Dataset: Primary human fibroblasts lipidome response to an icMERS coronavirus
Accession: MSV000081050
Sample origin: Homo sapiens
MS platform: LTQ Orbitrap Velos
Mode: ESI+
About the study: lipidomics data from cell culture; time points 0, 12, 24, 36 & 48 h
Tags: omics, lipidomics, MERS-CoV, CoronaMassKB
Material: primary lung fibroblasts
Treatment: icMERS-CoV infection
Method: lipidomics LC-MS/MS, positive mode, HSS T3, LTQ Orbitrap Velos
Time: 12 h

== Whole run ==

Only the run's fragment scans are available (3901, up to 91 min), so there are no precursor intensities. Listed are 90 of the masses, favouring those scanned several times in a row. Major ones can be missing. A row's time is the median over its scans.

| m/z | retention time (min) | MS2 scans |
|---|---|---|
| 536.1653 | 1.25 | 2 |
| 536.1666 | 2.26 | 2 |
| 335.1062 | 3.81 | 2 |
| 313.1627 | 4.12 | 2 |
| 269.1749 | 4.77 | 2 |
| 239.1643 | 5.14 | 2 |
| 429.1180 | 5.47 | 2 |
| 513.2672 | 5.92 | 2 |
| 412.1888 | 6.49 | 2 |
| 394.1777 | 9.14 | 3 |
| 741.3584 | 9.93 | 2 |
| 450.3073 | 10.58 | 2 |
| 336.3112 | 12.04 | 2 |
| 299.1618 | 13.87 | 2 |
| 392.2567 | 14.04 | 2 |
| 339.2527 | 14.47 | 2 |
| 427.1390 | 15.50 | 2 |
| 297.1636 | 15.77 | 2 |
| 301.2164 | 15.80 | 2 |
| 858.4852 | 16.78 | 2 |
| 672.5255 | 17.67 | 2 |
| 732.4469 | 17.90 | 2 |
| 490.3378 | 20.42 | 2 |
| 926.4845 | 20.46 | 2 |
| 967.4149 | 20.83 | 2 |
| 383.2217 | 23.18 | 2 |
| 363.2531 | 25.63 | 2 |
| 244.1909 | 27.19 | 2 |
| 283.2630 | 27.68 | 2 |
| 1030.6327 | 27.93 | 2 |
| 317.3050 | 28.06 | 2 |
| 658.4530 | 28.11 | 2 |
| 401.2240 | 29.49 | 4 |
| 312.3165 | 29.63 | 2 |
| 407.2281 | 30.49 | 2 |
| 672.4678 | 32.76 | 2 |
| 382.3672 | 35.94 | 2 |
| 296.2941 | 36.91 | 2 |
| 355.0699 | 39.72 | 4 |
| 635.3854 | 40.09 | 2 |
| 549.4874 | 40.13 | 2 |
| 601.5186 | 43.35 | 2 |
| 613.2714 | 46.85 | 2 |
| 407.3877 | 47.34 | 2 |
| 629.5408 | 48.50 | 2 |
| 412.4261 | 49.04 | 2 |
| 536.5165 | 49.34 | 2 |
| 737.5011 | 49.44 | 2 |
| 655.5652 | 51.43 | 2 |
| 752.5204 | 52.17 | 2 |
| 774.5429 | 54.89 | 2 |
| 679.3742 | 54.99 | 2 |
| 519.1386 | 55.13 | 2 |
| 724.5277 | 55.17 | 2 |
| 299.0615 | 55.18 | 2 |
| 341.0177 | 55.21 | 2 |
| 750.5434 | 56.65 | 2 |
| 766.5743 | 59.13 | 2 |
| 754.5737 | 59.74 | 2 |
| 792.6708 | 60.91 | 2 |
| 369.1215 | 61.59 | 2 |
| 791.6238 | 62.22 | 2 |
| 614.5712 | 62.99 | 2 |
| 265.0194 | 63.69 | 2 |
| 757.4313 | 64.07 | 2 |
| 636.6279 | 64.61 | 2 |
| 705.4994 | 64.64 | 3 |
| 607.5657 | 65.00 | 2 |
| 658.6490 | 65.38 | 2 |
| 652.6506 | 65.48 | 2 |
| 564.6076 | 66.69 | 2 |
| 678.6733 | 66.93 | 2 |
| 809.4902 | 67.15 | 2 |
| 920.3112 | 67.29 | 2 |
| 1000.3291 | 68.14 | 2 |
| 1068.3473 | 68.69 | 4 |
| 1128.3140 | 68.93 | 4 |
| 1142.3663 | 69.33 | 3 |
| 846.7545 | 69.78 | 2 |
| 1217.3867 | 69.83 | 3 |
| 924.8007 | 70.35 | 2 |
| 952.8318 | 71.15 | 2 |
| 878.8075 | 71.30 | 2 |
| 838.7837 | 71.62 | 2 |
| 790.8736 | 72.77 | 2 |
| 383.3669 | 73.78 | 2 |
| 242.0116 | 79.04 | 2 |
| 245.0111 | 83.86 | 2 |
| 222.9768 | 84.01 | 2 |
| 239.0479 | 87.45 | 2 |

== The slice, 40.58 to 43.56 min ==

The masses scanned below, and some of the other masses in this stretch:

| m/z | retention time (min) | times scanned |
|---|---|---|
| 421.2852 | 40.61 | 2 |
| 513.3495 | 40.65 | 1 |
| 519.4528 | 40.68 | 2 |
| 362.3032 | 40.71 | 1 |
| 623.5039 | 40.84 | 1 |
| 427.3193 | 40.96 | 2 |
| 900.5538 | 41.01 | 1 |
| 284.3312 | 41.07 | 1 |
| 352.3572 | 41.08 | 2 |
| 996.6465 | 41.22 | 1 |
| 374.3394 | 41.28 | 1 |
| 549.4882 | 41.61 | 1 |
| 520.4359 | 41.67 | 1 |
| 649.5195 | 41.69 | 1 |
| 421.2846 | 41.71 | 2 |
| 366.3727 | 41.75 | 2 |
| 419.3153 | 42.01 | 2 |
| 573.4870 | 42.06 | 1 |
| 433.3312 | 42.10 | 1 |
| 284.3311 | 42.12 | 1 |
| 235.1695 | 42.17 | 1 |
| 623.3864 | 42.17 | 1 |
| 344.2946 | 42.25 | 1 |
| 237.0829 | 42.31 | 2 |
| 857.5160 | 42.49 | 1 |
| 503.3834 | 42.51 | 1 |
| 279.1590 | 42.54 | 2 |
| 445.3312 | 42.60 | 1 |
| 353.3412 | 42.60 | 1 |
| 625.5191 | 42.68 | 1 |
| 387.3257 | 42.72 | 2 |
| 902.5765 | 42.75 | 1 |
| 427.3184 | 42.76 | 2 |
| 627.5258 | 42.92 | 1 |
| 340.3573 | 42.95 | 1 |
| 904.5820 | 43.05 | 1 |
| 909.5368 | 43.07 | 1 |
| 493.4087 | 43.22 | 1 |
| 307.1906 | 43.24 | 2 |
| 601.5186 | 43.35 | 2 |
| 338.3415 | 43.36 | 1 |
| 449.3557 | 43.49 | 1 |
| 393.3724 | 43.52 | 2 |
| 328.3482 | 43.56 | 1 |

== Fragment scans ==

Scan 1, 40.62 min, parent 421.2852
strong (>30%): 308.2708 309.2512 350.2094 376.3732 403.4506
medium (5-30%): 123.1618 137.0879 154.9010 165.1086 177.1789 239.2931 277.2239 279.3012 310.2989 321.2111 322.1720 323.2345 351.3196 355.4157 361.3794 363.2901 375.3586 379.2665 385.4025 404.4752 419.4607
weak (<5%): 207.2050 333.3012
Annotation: Ion formula C27H37N2O2+; adduct and structure open. This scan alone may not settle the call.

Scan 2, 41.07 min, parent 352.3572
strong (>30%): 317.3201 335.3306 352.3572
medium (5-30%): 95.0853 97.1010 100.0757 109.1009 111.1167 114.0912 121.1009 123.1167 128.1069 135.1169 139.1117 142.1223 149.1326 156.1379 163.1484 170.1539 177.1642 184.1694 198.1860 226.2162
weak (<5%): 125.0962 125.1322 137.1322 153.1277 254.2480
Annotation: Ion C23H46NO+, likely [M+H]+ of C23H45NO; structure open. Likely class: Fatty Acyls.
Peak formulas, by exact mass:
95.0853: C7H11+
97.1010: C7H13+
100.0757: C5H10NO+
109.1009: C8H13+
111.1167: C8H15+
114.0912: C6H12NO+
121.1009: C9H13+
123.1167: C9H15+
125.0962: C8H13O+
125.1322: C9H17+
128.1069: C7H14NO+
135.1169: C10H15+
137.1322: C10H17+
139.1117: C9H15O+
142.1223: C8H16NO+
149.1326: C11H17+
153.1277: C10H17O+
156.1379: C9H18NO+
163.1484: C12H19+
170.1539: C10H20NO+
177.1642: C13H21+
184.1694: C11H22NO+
198.1860: C12H24NO+
226.2162: C14H28NO+
254.2480: C16H32NO+ (C7H14 lost)
317.3201: C23H41+ (H2O + NH3 lost)
335.3306: C23H43O+ (NH3 lost)
352.3572: precursor

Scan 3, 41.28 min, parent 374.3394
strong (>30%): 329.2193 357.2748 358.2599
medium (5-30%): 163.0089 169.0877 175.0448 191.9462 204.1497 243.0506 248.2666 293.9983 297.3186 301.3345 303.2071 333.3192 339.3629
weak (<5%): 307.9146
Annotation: Ion formula C23H45NNaO+; adduct and structure open. This ion alone may not settle the call. Much of the strong signal is not assigned to this ion.

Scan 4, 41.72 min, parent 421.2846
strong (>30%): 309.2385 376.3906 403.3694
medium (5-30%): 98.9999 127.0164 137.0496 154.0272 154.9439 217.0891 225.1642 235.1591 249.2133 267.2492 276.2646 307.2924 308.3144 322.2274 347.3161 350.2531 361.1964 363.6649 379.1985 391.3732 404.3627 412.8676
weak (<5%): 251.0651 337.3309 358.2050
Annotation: Ion formula C27H37N2O2+; adduct and structure open. This scan alone may not settle the call. Much of the strong signal is not assigned to this ion.

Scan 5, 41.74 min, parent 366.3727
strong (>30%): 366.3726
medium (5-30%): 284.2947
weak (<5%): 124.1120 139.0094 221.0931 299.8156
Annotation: Ion formula C24H48NO+; adduct and structure open.
Ranked candidates for C24H47NO [M+H]+:
N-cyclohexyloctadecanamide, CCCCCCCCCCCCCCCCCC(=O)NC1CCCCC1 (14%)
none of these (86%)
Peak formulas, by exact mass:
124.1120: C8H14N+
284.2947: C18H38NO+ (C6H10 lost)
366.3726: precursor

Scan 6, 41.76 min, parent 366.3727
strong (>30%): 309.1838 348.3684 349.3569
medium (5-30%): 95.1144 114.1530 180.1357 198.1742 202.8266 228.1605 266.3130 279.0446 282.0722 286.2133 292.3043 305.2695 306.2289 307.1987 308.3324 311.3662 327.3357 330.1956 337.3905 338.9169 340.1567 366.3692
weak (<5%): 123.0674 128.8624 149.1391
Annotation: Ion formula C24H48NO+; adduct and structure open. This scan alone may not settle the call. Much of the strong signal is not assigned to this ion.

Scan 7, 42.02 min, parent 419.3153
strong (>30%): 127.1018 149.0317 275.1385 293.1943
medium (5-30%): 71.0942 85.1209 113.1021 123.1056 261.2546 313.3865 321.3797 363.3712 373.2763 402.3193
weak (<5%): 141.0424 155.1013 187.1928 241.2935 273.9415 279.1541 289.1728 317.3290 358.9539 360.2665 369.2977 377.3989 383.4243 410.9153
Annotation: Ion formula probably C26H43O4+. This scan alone may not settle the call. Much of the strong signal is not assigned to this ion.

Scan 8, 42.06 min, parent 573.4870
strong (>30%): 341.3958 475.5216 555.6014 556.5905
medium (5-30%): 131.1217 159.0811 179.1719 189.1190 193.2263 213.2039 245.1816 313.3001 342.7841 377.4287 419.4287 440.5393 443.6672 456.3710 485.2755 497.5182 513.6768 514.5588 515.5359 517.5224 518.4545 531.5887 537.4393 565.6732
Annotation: Ion formula probably C37H65O4+. This scan alone may not settle the call. Much of the strong signal is not assigned to this ion.

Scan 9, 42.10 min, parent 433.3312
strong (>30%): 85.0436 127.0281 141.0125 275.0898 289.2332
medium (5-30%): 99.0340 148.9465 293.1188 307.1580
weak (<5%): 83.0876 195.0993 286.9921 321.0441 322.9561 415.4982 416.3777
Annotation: Ion formula probably C27H45O4+. This ion alone may not settle the call. Much of the strong signal is not assigned to this ion.

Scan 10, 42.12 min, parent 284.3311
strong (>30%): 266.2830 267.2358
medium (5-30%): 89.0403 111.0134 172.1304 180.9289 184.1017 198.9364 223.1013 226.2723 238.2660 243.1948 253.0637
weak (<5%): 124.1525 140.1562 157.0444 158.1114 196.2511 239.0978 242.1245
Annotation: Ion formula probably C19H42N+. Much of the strong signal is not assigned to this ion.

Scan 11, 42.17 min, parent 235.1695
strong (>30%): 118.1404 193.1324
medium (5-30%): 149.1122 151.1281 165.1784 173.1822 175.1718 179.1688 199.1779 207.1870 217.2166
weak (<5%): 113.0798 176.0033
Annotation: Ion formula probably C15H23O2+. This scan alone may not settle the call. Much of the strong signal is not assigned to this ion.

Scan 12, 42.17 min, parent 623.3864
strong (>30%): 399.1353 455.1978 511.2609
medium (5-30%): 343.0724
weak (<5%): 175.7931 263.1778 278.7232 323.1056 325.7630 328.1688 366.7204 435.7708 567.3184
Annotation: Candidate ion formulas, none certain: C38H56O5P+, score 0.26. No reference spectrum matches.

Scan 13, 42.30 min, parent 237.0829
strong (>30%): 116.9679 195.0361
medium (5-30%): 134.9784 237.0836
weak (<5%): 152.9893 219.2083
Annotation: Likely inorganic or metal-containing ion.

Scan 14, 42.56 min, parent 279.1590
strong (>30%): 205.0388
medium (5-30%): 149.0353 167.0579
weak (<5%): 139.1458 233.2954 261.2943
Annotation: Ion formula C16H23O4+; adduct and structure open. This scan alone may not settle the call. Much of the strong signal is not assigned to this ion.

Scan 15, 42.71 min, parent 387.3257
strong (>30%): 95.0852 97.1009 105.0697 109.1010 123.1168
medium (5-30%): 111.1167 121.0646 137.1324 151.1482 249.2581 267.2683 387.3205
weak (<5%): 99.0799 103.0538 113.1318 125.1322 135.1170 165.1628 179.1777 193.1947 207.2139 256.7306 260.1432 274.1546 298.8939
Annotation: Ion formula C26H43O2+; adduct and structure open.
Peak formulas, by exact mass:
95.0852: C7H11+
97.1009: C7H13+
105.0697: C8H9+
109.1010: C8H13+
111.1167: C8H15+
121.0646: C8H9O+
123.1168: C9H15+
125.1322: C9H17+
137.1324: C10H17+
151.1482: C11H19+
249.2581: C18H33+
267.2683: C18H35O+

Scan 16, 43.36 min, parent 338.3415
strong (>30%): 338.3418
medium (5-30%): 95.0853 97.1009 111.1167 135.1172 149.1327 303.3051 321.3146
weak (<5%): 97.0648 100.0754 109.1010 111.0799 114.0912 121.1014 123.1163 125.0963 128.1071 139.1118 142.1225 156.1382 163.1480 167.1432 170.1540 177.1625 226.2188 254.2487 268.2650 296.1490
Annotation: Ion C22H44NO+, likely [M+H]+ of C22H43NO; structure open. Likely class: Fatty Acyls.
Peak formulas, by exact mass:
95.0853: C7H11+
97.0648: C6H9O+
97.1009: C7H13+
100.0754: C5H10NO+
109.1010: C8H13+
111.0799: C7H11O+
111.1167: C8H15+
114.0912: C6H12NO+
121.1014: C9H13+
123.1163: C9H15+
125.0963: C8H13O+
128.1071: C7H14NO+
135.1172: C10H15+
139.1118: C9H15O+
142.1225: C8H16NO+
149.1327: C11H17+
156.1382: C9H18NO+
163.1480: C12H19+
167.1432: C11H19O+
170.1540: C10H20NO+
254.2487: C16H32NO+ (C6H12 lost)
303.3051: C22H39+ (H2O + NH3 lost)
321.3146: C22H41O+ (NH3 lost)
338.3418: precursor

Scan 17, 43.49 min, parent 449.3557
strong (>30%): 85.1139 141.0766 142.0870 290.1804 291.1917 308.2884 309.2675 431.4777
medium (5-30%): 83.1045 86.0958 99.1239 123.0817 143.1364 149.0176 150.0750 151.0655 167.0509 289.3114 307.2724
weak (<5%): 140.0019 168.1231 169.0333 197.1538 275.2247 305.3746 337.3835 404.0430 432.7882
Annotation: Small ions: 141.0766 C5H9N4O+, 86.0958 C5H12N+. Formula: undetermined. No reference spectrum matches.

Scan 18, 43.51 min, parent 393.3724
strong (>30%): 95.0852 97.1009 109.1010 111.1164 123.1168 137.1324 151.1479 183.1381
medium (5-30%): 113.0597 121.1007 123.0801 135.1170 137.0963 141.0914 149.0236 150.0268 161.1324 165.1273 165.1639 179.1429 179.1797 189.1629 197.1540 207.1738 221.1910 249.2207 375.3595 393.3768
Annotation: Ion formula probably C26H49O2+.
Peak formulas, by exact mass:
95.0852: C7H11+
97.1009: C7H13+
109.1010: C8H13+
111.1164: C8H15+
113.0597: C6H9O2+
121.1007: C9H13+
123.0801: C8H11O+
123.1168: C9H15+
135.1170: C10H15+
137.0963: C9H13O+
137.1324: C10H17+
141.0914: C8H13O2+
151.1479: C11H19+
161.1324: C12H17+
165.1273: C11H17O+
165.1639: C12H21+
179.1429: C12H19O+
179.1797: C13H23+
183.1381: C11H19O2+
189.1629: C14H21+
197.1540: C12H21O2+
207.1738: C14H23O+
249.2207: C17H29O+
393.3768: precursor

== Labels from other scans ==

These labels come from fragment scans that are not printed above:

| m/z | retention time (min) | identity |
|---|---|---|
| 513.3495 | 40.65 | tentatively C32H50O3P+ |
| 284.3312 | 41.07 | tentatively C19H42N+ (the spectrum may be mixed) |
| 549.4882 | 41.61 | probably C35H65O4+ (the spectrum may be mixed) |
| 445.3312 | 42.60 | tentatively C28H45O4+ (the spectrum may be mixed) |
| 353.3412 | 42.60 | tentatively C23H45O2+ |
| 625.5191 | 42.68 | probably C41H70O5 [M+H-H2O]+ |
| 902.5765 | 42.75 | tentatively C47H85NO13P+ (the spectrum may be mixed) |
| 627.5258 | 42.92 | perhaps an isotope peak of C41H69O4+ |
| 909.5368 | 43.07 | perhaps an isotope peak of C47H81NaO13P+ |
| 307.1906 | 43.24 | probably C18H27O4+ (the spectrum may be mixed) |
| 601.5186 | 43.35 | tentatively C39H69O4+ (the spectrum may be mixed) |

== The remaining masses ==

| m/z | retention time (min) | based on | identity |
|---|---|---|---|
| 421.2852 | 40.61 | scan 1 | probably C27H37N2O2+ |
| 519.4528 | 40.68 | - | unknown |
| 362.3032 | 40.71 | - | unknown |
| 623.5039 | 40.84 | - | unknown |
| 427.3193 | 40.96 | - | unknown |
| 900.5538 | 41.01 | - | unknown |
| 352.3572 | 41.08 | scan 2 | probably C23H45NO [M+H]+ |
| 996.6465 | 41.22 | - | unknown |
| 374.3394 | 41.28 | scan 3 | probably C23H45NNaO+ (the spectrum may be mixed) |
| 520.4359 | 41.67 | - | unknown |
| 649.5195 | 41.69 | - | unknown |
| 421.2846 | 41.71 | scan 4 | probably C27H37N2O2+ (the spectrum may be mixed) |
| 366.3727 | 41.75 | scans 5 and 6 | C24H48NO+ |
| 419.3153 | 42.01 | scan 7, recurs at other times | tentatively C26H43O4+ (the spectrum may be mixed) (perhaps background, or a peak's tail) |
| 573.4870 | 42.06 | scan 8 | tentatively C37H65O4+ (the spectrum may be mixed) |
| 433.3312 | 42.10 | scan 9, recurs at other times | tentatively C27H45O4+ (the spectrum may be mixed) (perhaps background, or a peak's tail) |
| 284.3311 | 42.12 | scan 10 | tentatively C19H42N+ (the spectrum may be mixed) |
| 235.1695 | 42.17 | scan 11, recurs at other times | tentatively C15H23O2+ (the spectrum may be mixed) (perhaps background, or a peak's tail) |
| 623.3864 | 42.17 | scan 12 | unknown |
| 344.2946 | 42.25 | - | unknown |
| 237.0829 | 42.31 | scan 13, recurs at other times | probably an inorganic or metal-containing ion (perhaps background, or a peak's tail) |
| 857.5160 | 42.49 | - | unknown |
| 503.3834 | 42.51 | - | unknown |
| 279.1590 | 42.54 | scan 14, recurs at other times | probably C16H23O4+ (the spectrum may be mixed) (perhaps background, or a peak's tail) |
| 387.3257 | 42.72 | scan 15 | C26H43O2+ |
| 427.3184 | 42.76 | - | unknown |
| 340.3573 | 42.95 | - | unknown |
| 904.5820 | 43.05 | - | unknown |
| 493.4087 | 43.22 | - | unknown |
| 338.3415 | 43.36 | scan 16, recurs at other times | probably C22H43NO [M+H]+ (perhaps background, or a peak's tail) |
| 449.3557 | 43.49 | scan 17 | unknown |
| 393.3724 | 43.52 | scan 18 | tentatively C26H49O2+ |
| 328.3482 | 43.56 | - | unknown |